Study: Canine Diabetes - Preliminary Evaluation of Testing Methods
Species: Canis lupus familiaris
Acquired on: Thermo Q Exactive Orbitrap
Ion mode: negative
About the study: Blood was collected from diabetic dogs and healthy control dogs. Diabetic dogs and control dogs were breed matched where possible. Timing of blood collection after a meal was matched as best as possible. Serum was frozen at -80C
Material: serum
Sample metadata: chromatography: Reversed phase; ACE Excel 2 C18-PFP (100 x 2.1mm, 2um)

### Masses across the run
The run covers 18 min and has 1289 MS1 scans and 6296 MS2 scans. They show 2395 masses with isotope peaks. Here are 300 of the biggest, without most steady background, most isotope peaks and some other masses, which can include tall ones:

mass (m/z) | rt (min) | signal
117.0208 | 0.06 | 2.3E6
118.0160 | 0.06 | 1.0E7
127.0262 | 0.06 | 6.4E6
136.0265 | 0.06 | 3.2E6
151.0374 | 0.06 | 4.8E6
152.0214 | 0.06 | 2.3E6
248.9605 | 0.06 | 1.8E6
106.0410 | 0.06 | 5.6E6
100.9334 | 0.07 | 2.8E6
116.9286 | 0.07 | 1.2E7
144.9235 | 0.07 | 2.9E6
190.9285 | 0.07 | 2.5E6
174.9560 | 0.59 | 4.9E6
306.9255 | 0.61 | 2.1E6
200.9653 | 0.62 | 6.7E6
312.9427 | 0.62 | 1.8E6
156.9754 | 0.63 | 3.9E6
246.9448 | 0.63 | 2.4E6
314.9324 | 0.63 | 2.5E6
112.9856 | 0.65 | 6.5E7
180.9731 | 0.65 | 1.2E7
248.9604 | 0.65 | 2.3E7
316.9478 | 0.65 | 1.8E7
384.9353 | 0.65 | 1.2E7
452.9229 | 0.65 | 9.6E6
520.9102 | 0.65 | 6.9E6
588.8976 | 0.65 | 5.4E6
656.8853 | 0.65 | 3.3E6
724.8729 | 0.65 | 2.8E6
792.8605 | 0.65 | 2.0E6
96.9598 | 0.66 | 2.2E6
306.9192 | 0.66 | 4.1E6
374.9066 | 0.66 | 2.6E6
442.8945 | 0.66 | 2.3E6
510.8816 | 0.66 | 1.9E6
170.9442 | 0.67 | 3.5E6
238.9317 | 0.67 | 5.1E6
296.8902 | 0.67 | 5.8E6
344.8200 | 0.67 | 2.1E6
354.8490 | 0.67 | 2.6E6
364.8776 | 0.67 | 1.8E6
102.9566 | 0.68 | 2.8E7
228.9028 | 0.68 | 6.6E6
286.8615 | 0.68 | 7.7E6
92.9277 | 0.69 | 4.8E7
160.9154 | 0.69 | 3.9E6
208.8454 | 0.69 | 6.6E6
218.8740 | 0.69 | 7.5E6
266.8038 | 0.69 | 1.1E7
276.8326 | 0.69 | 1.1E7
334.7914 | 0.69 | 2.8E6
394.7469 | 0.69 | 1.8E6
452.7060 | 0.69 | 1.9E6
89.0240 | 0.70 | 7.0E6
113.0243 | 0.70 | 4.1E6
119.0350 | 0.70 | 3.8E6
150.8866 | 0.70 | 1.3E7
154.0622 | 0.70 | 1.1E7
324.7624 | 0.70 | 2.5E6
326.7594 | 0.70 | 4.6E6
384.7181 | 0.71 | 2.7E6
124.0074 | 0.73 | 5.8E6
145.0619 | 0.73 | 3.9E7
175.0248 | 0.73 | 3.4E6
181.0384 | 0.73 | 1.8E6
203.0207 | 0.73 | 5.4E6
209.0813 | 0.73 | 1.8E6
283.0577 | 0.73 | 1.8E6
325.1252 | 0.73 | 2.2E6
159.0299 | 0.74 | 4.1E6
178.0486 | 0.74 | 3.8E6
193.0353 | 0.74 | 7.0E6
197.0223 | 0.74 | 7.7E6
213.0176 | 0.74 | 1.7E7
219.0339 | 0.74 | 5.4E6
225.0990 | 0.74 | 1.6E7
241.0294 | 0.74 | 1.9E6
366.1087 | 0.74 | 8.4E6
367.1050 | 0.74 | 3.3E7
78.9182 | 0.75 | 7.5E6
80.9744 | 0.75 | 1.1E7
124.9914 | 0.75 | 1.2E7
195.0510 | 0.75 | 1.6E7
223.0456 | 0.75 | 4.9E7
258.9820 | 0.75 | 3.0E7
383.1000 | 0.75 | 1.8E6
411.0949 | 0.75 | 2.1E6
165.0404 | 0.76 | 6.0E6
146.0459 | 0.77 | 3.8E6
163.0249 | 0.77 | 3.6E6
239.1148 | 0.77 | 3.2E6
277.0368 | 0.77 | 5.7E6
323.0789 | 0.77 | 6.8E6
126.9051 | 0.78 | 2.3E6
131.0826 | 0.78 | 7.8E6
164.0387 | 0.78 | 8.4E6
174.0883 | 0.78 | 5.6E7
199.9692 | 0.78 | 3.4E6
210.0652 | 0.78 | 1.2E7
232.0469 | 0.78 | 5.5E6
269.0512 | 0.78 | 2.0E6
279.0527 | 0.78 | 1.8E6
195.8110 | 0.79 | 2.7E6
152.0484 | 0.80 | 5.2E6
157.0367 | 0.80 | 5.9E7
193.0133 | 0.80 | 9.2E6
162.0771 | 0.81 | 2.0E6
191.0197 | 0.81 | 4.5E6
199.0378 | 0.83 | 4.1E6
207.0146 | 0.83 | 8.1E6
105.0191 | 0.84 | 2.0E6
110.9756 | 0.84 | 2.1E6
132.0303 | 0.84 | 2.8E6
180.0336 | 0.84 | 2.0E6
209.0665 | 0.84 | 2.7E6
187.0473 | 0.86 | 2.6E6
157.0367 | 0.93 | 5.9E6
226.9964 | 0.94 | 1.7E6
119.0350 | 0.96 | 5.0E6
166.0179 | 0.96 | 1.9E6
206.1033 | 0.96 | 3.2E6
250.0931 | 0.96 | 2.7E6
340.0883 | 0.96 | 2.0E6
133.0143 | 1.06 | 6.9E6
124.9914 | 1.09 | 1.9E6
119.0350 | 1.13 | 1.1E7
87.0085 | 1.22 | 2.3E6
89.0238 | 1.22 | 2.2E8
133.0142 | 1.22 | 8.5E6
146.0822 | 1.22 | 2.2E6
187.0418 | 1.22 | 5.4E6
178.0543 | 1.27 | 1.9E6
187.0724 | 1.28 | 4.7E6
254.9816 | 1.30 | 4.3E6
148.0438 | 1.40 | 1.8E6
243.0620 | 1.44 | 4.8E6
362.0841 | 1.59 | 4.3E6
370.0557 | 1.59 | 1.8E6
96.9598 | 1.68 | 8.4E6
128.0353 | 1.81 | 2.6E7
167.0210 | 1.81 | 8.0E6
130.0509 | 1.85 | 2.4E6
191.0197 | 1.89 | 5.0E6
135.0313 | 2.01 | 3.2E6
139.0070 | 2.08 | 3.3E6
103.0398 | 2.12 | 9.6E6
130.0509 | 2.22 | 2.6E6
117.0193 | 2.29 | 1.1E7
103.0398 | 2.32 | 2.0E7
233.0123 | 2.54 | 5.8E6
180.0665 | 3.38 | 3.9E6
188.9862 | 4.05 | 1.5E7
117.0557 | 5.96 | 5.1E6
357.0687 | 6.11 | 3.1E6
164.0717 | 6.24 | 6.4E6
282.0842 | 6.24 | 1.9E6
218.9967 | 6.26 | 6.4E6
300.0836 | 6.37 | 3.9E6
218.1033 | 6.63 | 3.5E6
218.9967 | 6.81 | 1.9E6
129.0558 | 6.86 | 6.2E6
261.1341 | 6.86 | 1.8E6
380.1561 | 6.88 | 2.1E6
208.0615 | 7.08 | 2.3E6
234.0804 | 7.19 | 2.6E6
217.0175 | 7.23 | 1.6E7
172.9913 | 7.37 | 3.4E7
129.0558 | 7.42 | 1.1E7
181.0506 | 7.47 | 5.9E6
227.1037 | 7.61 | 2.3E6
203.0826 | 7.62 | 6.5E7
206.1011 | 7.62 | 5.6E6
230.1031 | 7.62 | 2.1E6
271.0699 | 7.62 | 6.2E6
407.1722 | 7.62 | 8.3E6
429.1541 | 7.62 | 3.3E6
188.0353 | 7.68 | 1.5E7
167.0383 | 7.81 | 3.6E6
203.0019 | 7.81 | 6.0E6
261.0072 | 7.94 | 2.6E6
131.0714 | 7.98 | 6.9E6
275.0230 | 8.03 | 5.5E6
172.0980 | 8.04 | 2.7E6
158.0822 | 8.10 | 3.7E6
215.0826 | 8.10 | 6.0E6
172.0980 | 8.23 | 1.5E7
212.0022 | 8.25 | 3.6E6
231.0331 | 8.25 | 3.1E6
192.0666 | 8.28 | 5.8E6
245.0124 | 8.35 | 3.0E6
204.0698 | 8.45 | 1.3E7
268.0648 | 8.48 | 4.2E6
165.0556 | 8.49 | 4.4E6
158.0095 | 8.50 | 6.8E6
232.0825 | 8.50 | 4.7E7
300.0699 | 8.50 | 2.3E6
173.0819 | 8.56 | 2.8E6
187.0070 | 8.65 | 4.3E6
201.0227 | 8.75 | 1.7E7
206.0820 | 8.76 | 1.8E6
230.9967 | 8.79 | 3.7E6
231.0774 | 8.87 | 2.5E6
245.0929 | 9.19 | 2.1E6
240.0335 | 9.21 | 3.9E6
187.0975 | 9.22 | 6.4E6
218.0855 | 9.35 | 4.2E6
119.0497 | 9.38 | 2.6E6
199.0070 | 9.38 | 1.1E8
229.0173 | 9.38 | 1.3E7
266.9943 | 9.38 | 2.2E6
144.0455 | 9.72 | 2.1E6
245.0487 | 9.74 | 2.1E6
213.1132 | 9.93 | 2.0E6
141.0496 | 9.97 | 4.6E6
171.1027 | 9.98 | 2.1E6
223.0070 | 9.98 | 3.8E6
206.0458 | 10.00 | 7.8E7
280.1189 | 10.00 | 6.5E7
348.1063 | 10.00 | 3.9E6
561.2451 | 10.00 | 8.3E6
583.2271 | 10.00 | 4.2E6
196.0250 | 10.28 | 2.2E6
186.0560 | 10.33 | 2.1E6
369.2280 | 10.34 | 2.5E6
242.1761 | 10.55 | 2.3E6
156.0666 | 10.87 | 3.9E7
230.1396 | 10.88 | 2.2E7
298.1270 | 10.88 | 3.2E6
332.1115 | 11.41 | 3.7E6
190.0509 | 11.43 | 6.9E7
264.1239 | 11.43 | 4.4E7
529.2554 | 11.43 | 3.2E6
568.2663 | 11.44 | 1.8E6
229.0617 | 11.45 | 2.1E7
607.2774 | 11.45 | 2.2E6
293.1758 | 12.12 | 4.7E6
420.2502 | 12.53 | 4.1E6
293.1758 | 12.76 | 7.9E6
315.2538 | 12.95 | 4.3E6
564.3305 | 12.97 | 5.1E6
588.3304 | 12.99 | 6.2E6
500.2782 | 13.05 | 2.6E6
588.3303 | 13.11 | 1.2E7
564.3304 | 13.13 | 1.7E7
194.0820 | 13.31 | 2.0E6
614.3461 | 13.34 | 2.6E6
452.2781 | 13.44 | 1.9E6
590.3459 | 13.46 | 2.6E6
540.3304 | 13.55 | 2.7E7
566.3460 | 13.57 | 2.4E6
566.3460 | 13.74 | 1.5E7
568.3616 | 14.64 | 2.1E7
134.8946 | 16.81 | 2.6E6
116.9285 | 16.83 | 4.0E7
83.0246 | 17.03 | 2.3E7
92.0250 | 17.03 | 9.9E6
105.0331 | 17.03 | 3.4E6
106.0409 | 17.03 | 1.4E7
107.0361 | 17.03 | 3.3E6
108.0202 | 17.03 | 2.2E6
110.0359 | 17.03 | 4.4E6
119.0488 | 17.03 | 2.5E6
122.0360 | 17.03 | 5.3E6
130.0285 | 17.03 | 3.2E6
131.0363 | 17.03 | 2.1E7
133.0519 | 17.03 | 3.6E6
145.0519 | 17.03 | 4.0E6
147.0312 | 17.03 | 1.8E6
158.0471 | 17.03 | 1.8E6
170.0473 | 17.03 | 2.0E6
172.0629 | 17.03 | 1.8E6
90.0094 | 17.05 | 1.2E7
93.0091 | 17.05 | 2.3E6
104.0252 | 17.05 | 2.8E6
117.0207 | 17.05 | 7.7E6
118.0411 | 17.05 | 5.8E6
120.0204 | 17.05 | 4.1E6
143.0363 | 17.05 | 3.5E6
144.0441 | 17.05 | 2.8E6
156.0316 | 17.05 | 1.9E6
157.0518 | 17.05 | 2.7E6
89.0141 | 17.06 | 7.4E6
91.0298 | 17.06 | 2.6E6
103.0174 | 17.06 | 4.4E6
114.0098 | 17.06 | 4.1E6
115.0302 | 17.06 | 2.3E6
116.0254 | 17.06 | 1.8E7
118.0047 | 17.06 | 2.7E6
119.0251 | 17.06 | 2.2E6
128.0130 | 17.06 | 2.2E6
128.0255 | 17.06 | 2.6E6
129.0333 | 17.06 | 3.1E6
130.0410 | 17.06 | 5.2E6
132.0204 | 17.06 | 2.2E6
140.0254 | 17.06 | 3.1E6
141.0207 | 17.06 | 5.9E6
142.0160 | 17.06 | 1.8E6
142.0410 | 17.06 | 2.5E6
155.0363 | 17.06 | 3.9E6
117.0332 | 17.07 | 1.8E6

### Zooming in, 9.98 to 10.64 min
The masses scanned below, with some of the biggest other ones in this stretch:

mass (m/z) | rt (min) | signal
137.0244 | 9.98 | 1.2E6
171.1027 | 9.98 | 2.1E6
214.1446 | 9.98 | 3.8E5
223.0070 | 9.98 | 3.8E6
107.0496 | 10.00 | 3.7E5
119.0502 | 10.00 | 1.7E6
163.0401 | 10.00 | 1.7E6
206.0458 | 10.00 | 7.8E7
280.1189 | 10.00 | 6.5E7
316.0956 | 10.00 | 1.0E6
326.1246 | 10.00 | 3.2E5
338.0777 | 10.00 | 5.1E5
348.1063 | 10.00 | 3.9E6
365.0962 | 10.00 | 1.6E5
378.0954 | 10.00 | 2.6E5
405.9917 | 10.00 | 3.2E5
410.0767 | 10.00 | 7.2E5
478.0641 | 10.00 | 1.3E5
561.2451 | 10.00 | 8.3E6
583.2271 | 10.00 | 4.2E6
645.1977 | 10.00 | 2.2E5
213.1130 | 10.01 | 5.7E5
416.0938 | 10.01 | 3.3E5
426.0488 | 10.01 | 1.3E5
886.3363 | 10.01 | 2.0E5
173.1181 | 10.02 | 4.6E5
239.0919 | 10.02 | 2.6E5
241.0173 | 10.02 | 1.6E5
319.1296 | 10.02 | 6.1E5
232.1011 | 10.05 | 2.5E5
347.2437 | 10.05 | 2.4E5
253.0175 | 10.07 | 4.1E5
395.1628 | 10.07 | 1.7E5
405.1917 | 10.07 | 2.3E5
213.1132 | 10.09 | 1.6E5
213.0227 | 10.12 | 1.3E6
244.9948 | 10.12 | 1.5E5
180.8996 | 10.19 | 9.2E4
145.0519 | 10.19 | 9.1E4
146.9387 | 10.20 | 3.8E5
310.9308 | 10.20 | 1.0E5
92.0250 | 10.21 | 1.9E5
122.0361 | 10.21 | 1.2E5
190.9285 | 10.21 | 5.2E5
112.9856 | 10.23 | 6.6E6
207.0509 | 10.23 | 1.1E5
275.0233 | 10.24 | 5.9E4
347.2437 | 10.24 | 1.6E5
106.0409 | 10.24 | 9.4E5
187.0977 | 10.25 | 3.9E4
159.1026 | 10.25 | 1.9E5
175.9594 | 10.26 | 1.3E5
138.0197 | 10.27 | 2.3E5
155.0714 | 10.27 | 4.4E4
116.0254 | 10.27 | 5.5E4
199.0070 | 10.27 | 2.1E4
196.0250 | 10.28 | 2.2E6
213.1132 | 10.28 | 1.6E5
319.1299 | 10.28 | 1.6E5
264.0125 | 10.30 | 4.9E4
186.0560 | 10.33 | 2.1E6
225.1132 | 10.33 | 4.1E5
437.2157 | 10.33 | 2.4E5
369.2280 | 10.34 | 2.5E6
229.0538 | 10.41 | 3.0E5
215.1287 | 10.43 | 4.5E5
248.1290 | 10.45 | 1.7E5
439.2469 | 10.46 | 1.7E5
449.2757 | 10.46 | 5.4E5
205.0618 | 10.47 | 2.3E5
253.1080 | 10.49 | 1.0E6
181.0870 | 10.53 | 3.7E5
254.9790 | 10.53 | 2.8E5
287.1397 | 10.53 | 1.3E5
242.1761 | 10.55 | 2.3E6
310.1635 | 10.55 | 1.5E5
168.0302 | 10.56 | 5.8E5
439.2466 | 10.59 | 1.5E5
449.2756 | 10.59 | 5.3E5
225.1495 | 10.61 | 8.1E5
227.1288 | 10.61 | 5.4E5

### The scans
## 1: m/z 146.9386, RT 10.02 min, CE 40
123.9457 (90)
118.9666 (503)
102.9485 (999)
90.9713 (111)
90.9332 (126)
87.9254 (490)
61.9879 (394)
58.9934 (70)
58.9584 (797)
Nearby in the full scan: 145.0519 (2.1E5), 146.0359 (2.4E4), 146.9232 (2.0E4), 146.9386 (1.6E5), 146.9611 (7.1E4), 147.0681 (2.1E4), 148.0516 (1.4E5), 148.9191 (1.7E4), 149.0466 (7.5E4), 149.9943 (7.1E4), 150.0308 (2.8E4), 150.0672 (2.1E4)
Likely inorganic or metal-containing ion.

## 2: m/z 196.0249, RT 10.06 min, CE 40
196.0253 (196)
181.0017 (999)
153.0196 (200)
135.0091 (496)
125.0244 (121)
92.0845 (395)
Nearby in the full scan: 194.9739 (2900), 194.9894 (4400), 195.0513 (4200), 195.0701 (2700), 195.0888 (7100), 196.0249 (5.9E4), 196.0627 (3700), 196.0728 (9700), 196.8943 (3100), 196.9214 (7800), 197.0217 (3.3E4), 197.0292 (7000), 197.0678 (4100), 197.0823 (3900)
Ion C8H6NO5-, likely [M-H]- of C8H7NO5; structure open.
Fragment ions: m/z 196.0253 precursor; m/z 153.0196 C7H5O4- loss of HNCO; m/z 125.0244 C6H5O3- loss of C2HNO2
Candidates for C8H7NO5 [M-H]-, with the chance of each: 5-Nitrovanillin, COc1cc(C=O)cc([N+](=O)[O-])c1O 0.27; (4-hydroxy-3-methoxyphenyl)-nitromethanone, COc1cc(C(=O)[N+](=O)[O-])ccc1O 0.08; (2-hydroxy-3-methoxyphenyl)-nitromethanone, COc1cccc(C(=O)[N+](=O)[O-])c1O 0.04; other 0.61

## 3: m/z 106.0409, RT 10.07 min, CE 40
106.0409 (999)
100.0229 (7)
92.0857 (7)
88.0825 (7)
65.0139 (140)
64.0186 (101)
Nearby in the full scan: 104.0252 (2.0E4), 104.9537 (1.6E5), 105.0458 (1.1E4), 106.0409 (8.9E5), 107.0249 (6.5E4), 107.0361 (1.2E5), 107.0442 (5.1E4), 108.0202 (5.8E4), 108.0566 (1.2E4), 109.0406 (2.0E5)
Ion C5H4N3-, likely [M-H]- of C5H5N3; structure open.
Fragment ions: m/z 106.0409 precursor; m/z 65.0139 C3HN2- loss of C2H3N; m/z 64.0186 C4H2N- loss of CH2N2
Candidates for C5H5N3 [M-H]-, with the chance of each: 2-(1-aminoethylidene)propanedinitrile, CC(N)=C(C#N)C#N 0.06; CC(CC#N)=NC#N (in silico) 0.05; other 0.89

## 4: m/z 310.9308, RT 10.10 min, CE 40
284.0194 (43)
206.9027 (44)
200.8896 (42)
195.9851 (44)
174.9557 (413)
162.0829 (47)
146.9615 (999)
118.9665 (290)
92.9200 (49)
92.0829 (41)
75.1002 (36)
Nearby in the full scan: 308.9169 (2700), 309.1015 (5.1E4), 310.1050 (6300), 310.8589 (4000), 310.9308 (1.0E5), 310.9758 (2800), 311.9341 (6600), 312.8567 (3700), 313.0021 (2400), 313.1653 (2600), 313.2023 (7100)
Likely inorganic or metal-containing ion. A better scan would help confirm this.

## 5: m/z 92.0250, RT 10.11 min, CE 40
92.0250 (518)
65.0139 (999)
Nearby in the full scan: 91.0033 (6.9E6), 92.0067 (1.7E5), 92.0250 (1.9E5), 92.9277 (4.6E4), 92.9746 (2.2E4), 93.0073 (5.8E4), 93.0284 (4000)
Ion C4H2N3-, likely [M-H]- of C4H3N3; structure open.
Fragment ions: m/z 92.0250 precursor; m/z 65.0139 C3HN2- loss of HCN

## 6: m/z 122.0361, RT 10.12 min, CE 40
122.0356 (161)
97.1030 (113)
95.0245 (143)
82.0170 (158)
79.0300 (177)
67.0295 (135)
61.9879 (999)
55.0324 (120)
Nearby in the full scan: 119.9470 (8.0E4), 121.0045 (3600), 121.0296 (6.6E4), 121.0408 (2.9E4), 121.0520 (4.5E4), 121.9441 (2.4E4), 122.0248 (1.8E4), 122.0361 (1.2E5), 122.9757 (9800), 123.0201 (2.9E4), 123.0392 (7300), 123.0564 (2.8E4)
Ion formula probably C5H4N3O-. Possibly formed in the source.

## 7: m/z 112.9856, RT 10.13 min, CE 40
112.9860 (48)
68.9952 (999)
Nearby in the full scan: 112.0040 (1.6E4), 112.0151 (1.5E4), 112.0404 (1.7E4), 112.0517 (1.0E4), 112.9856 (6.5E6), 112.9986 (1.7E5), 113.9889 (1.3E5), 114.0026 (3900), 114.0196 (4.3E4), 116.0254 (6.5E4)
[M-H]- of C2HF3O2, probably Trifluoroacetic acid, O=C(O)C(F)(F)F. Likely class: Carboxylic acids and derivatives. A better scan would help confirm this.
Fragment ions: m/z 112.9860 precursor; m/z 68.9952 CF3- loss of CO2
Candidates for C2HF3O2 [M-H]-, with the chance of each: Trifluoroacetic acid, O=C(O)C(F)(F)F 0.77; other 0.23

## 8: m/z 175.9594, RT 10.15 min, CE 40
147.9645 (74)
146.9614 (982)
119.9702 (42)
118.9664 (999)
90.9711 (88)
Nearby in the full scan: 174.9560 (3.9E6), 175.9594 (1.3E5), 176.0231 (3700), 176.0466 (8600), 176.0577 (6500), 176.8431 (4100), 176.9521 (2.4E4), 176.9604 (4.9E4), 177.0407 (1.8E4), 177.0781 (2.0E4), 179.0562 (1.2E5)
Likely inorganic or metal-containing ion.

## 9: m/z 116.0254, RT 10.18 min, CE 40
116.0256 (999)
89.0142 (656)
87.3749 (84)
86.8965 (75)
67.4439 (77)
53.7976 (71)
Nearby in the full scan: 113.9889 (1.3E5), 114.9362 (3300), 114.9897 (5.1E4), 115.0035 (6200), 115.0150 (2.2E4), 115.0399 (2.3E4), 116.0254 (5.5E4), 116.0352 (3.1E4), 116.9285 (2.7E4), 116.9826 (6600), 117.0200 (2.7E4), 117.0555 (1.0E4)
Ion C6H2N3-, likely [M-H]- of C6H3N3; structure open. A better scan would help confirm this.
Candidates for C6H3N3 [M-H]-, with the chance of each: prop-1-ene-1,1,3-tricarbonitrile, N#CCC=C(C#N)C#N 0.10; 1H-pyrrole-3,4-dicarbonitrile, N#Cc1c[nH]cc1C#N 0.04; 1H-pyrrole-2,3-dicarbonitrile, N#Cc1cc[nH]c1C#N 0.03; other 0.83

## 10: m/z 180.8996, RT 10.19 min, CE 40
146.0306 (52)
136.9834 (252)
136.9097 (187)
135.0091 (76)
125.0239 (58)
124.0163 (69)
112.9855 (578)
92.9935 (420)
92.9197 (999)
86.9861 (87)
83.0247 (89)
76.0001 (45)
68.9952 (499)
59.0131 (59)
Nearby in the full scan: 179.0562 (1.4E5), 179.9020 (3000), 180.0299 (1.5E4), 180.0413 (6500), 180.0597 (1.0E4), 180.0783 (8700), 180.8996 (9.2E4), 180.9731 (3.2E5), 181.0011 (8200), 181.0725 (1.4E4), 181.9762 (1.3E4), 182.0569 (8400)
Likely inorganic or metal-containing ion. The spectrum may be mixed.

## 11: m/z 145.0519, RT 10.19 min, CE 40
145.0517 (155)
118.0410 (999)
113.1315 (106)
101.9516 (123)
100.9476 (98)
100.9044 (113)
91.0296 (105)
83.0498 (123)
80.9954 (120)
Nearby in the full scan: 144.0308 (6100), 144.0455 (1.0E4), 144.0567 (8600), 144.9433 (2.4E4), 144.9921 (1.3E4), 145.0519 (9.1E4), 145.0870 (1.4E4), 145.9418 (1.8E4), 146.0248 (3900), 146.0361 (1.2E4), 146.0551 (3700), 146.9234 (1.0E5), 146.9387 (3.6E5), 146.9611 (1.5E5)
Ion C7H5N4-, likely [M-H]- of C7H6N4; structure open.
Fragment ions: m/z 145.0517 precursor; m/z 118.0410 C6H4N3- loss of HCN; m/z 91.0296 C5H3N2- loss of C2H2N2

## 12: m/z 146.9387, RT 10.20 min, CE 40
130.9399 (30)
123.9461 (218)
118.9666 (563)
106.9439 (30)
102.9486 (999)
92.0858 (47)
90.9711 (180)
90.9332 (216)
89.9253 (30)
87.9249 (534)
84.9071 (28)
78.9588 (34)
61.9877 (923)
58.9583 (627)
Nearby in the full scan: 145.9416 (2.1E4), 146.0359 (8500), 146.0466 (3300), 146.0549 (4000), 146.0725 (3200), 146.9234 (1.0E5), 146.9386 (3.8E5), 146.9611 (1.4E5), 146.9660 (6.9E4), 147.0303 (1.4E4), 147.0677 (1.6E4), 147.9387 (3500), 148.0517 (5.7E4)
Likely inorganic or metal-containing ion.

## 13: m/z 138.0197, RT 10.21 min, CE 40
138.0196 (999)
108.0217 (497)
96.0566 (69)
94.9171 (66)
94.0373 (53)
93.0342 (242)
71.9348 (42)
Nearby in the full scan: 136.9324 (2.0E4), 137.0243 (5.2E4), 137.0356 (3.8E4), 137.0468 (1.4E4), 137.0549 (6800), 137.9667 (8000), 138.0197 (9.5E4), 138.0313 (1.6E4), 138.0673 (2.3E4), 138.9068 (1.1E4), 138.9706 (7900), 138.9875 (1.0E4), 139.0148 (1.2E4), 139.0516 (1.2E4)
[M-H]- of C6H5NO3; best candidate, uncertain: 2-nitrophenol, O=[N+]([O-])c1ccccc1O.

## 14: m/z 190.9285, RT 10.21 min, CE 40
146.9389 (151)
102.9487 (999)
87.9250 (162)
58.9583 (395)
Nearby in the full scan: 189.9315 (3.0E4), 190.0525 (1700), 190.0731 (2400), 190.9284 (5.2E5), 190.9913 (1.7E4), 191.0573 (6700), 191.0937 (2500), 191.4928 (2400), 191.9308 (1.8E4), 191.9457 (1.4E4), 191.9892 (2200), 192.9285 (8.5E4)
Likely inorganic or metal-containing ion.

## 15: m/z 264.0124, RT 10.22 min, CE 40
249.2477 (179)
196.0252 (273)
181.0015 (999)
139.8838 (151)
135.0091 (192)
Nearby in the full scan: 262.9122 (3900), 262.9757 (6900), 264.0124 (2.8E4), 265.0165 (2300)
Elutes with scan 2, and the two masses fit one molecule, C8H7NO5, as [M-H]- there and [M-H+HCOONa]- here. [M-H+HCOONa]- of C8H7NO5; best candidate, uncertain: 5-Nitrovanillin, COc1cc(C=O)cc([N+](=O)[O-])c1O. This ion alone may not settle the call.
Fragment ions: m/z 196.0252 C8H6NO5- loss of CHNaO2

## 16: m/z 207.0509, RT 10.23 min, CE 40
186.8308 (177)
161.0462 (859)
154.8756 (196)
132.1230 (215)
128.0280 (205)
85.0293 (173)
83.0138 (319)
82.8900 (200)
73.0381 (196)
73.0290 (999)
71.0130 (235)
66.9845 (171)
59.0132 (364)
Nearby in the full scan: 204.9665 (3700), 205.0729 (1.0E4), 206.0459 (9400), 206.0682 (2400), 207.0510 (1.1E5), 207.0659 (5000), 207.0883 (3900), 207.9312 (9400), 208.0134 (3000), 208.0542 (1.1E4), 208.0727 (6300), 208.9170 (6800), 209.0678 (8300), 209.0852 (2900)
Ion formula C7H11O7-; adduct and structure open. A better scan would help confirm this.
Fragment ions: m/z 161.0462 C6H9O5- loss of CH2O2; m/z 85.0293 C4H5O2- loss of C3H6O5; m/z 83.0138 C4H3O2- loss of C3H8O5; m/z 73.0290 C3H5O2- loss of C4H6O5; m/z 71.0130 C3H3O2- loss of C4H8O5; m/z 59.0132 C2H3O2- loss of C5H8O5

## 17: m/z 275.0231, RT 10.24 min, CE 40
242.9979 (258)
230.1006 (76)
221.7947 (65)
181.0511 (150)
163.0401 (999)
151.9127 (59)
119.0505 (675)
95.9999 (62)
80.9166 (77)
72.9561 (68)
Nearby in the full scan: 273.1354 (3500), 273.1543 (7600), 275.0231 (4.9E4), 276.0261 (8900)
Ion C10H11O7S-, likely [M-H]- of C10H12O7S; structure open.
Fragment ions: m/z 242.9979 C9H7O6S- loss of CH4O; m/z 181.0511 C9H9O4- loss of CH2O3S; m/z 163.0401 C9H7O3- loss of CH4O4S; m/z 119.0505 C8H7O- loss of C2H4O6S

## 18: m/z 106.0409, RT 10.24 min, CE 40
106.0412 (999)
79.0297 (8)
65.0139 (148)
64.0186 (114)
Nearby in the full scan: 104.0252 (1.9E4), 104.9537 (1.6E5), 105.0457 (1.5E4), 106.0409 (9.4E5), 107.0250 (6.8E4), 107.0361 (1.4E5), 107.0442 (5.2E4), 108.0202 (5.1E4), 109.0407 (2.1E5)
Ion C5H4N3-, likely [M-H]- of C5H5N3; structure open.
Fragment ions: m/z 106.0412 precursor; m/z 79.0297 C4H3N2- loss of HCN; m/z 65.0139 C3HN2- loss of C2H3N; m/z 64.0186 C4H2N- loss of CH2N2
Candidates for C5H5N3 [M-H]-, with the chance of each: 2-(1-aminoethylidene)propanedinitrile, CC(N)=C(C#N)C#N 0.06; CC(CC#N)=NC#N (in silico) 0.05; other 0.89

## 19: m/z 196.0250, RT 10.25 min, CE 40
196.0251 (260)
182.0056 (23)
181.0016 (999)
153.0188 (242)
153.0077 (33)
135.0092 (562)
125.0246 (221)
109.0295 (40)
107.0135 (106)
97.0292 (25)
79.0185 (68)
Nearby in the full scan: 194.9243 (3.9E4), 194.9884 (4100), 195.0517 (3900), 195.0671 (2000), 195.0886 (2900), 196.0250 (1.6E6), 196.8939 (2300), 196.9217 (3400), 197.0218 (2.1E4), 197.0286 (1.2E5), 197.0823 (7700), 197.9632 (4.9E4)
Appears at about the same time as scan 15, and together they fit one molecule, C8H7NO5, as [M-H+HCOONa]- there and [M-H]- here. The ion is then C8H6NO5-.
Fragment ions: m/z 196.0251 precursor; m/z 153.0188 C7H5O4- loss of HNCO; m/z 125.0246 C6H5O3- loss of C2HNO2; m/z 79.0185 C5H3O- loss of C3H3NO4

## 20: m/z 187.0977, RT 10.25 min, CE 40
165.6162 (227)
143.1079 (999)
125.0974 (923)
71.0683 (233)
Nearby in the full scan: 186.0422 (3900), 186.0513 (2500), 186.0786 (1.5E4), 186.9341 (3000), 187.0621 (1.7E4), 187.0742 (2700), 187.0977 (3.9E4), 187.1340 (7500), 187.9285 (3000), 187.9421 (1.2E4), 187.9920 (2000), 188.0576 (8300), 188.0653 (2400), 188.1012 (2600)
Ion C9H15O4-, likely [M-H]- of C9H16O4; structure open.
Fragment ions: m/z 143.1079 C8H15O2- loss of CO2; m/z 125.0974 C8H13O- loss of CH2O3

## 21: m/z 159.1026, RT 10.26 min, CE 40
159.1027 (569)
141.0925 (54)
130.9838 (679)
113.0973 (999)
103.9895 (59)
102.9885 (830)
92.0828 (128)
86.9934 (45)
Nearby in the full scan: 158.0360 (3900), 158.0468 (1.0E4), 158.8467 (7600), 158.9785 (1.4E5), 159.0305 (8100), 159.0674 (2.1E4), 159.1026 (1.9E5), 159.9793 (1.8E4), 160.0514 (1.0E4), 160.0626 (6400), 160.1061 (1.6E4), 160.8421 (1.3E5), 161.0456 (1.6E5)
Ion formula probably C8H15O3-.

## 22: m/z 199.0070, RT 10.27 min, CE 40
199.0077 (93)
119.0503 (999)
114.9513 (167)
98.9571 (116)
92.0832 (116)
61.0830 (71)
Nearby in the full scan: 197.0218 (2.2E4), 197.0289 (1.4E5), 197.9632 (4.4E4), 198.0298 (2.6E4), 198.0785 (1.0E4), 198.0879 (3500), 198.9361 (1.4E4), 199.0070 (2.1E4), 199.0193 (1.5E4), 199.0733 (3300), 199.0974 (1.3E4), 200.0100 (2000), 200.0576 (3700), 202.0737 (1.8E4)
Ion C8H7O4S-, likely [M-H]- of C8H8O4S; structure open.
Fragment ions: m/z 199.0077 precursor; m/z 119.0503 C8H7O- loss of SO3
Candidates for C8H8O4S [M-H]-, with the chance of each: (3-ethenylphenyl)oxidanesulfonic acid, C=Cc1cccc(OS(=O)(=O)O)c1 0.22; 4-vinylphenol sulfate, C=Cc1ccc(OS(=O)(=O)O)cc1 0.07; other 0.71

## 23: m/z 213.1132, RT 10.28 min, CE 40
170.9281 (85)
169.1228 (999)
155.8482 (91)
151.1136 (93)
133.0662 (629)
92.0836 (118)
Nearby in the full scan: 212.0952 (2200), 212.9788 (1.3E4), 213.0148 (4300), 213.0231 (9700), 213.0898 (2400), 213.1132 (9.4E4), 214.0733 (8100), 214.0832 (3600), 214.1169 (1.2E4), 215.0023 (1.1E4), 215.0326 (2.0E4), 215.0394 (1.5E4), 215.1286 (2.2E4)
Ion C11H17O4-, likely [M-H]- of C11H18O4; structure open.
Fragment ions: m/z 169.1228 C10H17O2- loss of CO2; m/z 151.1136 C10H15O- loss of CH2O3; m/z 133.0662 C9H9O-

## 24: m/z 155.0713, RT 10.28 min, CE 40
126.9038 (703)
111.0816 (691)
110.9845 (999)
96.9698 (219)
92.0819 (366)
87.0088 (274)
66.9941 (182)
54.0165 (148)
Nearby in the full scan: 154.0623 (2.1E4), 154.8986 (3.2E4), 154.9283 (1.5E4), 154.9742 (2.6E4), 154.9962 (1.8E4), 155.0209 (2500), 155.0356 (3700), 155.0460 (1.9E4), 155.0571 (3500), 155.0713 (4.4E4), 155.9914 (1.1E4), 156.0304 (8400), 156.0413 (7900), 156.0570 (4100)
Neutral losses: CO2 to 111.0816. The spectrum may be mixed.

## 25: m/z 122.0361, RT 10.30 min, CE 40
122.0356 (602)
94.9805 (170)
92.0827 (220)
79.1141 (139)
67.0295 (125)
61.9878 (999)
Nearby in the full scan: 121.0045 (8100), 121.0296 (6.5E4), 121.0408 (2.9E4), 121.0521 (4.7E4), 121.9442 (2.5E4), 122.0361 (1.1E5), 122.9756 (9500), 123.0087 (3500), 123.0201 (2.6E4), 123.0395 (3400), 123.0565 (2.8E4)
Ion formula probably C5H4N3O-. Possibly formed in the source.

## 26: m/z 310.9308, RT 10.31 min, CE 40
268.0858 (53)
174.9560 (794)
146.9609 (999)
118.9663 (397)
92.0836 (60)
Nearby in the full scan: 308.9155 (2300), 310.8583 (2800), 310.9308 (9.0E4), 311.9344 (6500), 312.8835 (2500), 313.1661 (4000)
Likely inorganic or metal-containing ion. A better scan would help confirm this.

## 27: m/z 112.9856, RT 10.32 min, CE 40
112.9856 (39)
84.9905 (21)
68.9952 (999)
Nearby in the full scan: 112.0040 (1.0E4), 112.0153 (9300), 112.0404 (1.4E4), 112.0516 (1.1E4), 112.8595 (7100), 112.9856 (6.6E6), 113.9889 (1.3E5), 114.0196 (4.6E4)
[M-H]- of C2HF3O2, probably Trifluoroacetic acid, O=C(O)C(F)(F)F.
Fragment ions: m/z 112.9856 precursor; m/z 68.9952 CF3- loss of CO2
Candidates for C2HF3O2 [M-H]-, with the chance of each: Trifluoroacetic acid, O=C(O)C(F)(F)F 0.81; other 0.19

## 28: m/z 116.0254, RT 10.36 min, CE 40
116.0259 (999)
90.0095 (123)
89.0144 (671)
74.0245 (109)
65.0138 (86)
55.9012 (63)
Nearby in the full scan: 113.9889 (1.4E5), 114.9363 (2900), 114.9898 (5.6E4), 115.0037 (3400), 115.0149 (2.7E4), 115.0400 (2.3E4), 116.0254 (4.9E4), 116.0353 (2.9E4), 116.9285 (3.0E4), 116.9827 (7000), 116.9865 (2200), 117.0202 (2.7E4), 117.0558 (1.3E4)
Ion C6H2N3-, likely [M-H]- of C6H3N3; structure open.
Fragment ions: m/z 116.0259 precursor; m/z 90.0095 C4N3- loss of C2H2
Candidates for C6H3N3 [M-H]-, with the chance of each: prop-1-ene-1,1,3-tricarbonitrile, N#CCC=C(C#N)C#N 0.10; 1H-pyrrole-3,4-dicarbonitrile, N#Cc1c[nH]cc1C#N 0.04; 1H-pyrrole-2,3-dicarbonitrile, N#Cc1cc[nH]c1C#N 0.03; other 0.83

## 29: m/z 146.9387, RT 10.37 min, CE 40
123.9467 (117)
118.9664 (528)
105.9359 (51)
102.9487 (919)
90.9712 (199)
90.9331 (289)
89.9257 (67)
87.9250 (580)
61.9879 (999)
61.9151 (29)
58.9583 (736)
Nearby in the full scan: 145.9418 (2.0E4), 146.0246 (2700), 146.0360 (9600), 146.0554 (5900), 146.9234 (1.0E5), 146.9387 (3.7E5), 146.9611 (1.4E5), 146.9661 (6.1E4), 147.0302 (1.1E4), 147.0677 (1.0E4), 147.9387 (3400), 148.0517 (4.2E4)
Likely inorganic or metal-containing ion.

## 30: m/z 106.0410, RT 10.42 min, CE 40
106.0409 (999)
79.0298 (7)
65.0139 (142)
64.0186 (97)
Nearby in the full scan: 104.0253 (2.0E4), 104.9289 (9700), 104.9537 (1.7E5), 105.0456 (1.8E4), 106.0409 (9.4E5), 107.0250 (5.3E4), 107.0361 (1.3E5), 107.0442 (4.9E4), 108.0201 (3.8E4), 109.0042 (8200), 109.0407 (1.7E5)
Ion C5H4N3-, likely [M-H]- of C5H5N3; structure open.
Fragment ions: m/z 106.0409 precursor; m/z 79.0298 C4H3N2- loss of HCN; m/z 65.0139 C3HN2- loss of C2H3N; m/z 64.0186 C4H2N- loss of CH2N2
Candidates for C5H5N3 [M-H]-, with the chance of each: 2-(1-aminoethylidene)propanedinitrile, CC(N)=C(C#N)C#N 0.06; CC(CC#N)=NC#N (in silico) 0.05; other 0.89

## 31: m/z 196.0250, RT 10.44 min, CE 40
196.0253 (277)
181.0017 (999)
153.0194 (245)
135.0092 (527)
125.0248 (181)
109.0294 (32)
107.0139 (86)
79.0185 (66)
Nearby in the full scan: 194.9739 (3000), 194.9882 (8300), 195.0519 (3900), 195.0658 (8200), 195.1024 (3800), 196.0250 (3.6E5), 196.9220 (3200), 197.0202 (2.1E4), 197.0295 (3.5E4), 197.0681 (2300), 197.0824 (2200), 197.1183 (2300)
This mass peaks at the same time as that of scan 15, and together they fit one molecule, C8H7NO5, as [M-H+HCOONa]- there and [M-H]- here. That would make the ion C8H6NO5-.
Fragment ions: m/z 196.0253 precursor; m/z 153.0194 C7H5O4- loss of HNCO; m/z 125.0248 C6H5O3- loss of C2HNO2; m/z 79.0185 C5H3O- loss of C3H3NO4
Candidates for C8H7NO5 [M-H]-, with the chance of each: 5-Nitrovanillin, COc1cc(C=O)cc([N+](=O)[O-])c1O 0.57; other 0.43

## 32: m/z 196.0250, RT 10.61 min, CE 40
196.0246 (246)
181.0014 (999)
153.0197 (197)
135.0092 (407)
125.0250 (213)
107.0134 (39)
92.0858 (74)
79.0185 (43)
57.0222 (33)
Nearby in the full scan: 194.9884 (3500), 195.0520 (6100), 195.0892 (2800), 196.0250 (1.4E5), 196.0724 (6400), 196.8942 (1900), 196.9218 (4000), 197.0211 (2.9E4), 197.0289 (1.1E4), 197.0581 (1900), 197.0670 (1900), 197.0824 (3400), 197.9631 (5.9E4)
This mass peaks at the same time as that of scan 15, and the two masses fit one molecule, C8H7NO5, as [M-H+HCOONa]- there and [M-H]- here. So this ion is probably C8H6NO5-.
Fragment ions: m/z 196.0246 precursor; m/z 153.0197 C7H5O4- loss of HNCO; m/z 125.0250 C6H5O3- loss of C2HNO2; m/z 79.0185 C5H3O- loss of C3H3NO4
Candidates for C8H7NO5 [M-H]-, with the chance of each: 5-Nitrovanillin, COc1cc(C=O)cc([N+](=O)[O-])c1O 0.57; other 0.43

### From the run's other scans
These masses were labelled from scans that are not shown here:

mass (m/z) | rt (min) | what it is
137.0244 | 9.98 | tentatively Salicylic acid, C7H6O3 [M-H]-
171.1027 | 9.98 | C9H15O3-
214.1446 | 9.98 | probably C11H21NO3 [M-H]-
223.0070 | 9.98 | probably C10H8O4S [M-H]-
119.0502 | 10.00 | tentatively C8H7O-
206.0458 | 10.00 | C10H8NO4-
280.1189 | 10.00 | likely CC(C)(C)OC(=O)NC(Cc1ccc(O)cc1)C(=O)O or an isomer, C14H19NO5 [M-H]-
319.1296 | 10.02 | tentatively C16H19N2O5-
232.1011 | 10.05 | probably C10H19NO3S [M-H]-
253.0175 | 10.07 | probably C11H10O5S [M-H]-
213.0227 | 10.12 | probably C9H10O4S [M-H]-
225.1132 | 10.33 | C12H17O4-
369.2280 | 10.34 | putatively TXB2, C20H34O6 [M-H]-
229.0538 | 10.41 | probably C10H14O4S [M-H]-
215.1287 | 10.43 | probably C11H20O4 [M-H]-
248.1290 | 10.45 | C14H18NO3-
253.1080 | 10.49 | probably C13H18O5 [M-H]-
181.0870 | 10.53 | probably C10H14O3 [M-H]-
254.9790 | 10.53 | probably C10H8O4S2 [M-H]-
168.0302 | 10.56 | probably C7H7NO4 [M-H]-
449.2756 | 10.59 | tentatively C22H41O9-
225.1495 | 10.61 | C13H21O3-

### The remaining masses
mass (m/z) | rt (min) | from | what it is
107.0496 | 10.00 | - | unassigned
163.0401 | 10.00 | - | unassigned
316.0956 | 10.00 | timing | probably [M+Cl]- of the molecule that gives 280.1189 (likely CC(C)(C)OC(=O)NC(Cc1ccc(O)cc1)C(=O)O or an isomer)
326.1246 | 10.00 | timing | probably [M+HCOO]- of the molecule that gives 280.1189 (likely CC(C)(C)OC(=O)NC(Cc1ccc(O)cc1)C(=O)O or an isomer)
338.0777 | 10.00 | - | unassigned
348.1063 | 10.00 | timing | probably [M-H+HCOONa]- of the molecule that gives 280.1189 (likely CC(C)(C)OC(=O)NC(Cc1ccc(O)cc1)C(=O)O or an isomer)
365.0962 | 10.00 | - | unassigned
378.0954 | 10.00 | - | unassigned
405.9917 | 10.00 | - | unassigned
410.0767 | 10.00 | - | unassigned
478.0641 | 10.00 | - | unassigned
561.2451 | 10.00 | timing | probably [2M-H]- of the molecule that gives 280.1189 (likely CC(C)(C)OC(=O)NC(Cc1ccc(O)cc1)C(=O)O or an isomer)
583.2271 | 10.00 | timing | probably [2M+Na-2H]- of the molecule that gives 280.1189 (likely CC(C)(C)OC(=O)NC(Cc1ccc(O)cc1)C(=O)O or an isomer)
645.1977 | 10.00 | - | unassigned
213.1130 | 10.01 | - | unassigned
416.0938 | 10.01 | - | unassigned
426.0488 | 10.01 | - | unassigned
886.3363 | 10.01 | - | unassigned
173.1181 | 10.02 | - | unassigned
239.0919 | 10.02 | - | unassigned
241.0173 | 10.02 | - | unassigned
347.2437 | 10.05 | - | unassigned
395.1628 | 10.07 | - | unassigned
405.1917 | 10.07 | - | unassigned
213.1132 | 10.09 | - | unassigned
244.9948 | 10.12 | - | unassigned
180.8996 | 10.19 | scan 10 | probably an inorganic or metal-containing ion
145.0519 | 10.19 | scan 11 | probably C7H6N4 [M-H]-
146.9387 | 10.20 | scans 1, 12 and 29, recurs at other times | probably an inorganic or metal-containing ion (perhaps background, or a peak's tail)
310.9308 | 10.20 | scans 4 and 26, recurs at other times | probably an inorganic or metal-containing ion (perhaps background, or a peak's tail)
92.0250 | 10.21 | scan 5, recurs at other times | probably C4H3N3 [M-H]- (perhaps background, or a peak's tail)
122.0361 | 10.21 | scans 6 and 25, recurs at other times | tentatively C5H4N3O- (perhaps background, or a peak's tail)
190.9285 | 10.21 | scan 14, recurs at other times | probably an inorganic or metal-containing ion (perhaps background, or a peak's tail)
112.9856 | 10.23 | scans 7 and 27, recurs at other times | likely Trifluoroacetic acid, C2HF3O2 [M-H]-, usually a lab contaminant (perhaps background, or a peak's tail)
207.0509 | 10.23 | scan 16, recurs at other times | probably C7H11O7- (perhaps background, or a peak's tail)
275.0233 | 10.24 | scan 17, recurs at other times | probably C10H12O7S [M-H]- (perhaps background, or a peak's tail)
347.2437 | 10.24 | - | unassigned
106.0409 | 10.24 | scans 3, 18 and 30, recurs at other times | probably C5H5N3 [M-H]- (perhaps background, or a peak's tail)
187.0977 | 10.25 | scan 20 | probably C9H16O4 [M-H]-
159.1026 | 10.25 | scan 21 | tentatively C8H15O3-
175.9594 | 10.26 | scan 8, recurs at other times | probably an inorganic or metal-containing ion (perhaps background, or a peak's tail)
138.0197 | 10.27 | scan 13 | tentatively 2-nitrophenol, C6H5NO3 [M-H]-
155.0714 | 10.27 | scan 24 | unassigned
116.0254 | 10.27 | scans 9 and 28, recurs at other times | probably C6H3N3 [M-H]- (perhaps background, or a peak's tail)
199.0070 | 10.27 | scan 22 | probably C8H8O4S [M-H]-
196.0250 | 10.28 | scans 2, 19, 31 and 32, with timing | probably [M-H]- of the molecule that gives 264.0125 (tentatively 5-Nitrovanillin)
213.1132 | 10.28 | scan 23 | probably C11H18O4 [M-H]-
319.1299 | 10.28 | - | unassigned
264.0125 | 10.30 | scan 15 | tentatively 5-Nitrovanillin, C8H7NO5 [M-H+HCOONa]-
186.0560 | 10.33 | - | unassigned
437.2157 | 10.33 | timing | probably [M-H+HCOONa]- of the molecule that gives 369.2280 (putatively TXB2)
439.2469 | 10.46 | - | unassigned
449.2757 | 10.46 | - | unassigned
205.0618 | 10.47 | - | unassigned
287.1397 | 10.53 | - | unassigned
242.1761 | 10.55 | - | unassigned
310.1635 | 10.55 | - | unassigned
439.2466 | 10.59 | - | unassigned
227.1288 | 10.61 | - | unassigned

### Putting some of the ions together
- At 10.00 min, 6 masses probably come from one molecule, likely CC(C)(C)OC(=O)NC(Cc1ccc(O)cc1)C(=O)O or an isomer (C14H19NO5): 280.1189 [M-H]-, 326.1246 [M+HCOO]-, 316.0956 [M+Cl]-, 348.1063 [M-H+HCOONa]-, 561.2451 [2M-H]- and 583.2271 [2M+Na-2H]-.
- At 10.30 min, 2 masses probably come from one molecule, tentatively 5-Nitrovanillin (C8H7NO5): 264.0125 [M-H+HCOONa]- and 196.0250 [M-H]-.
- At 10.34 min, 2 masses probably come from one molecule, putatively TXB2 (C20H34O6): 369.2280 [M-H]- and 437.2157 [M-H+HCOONa]-.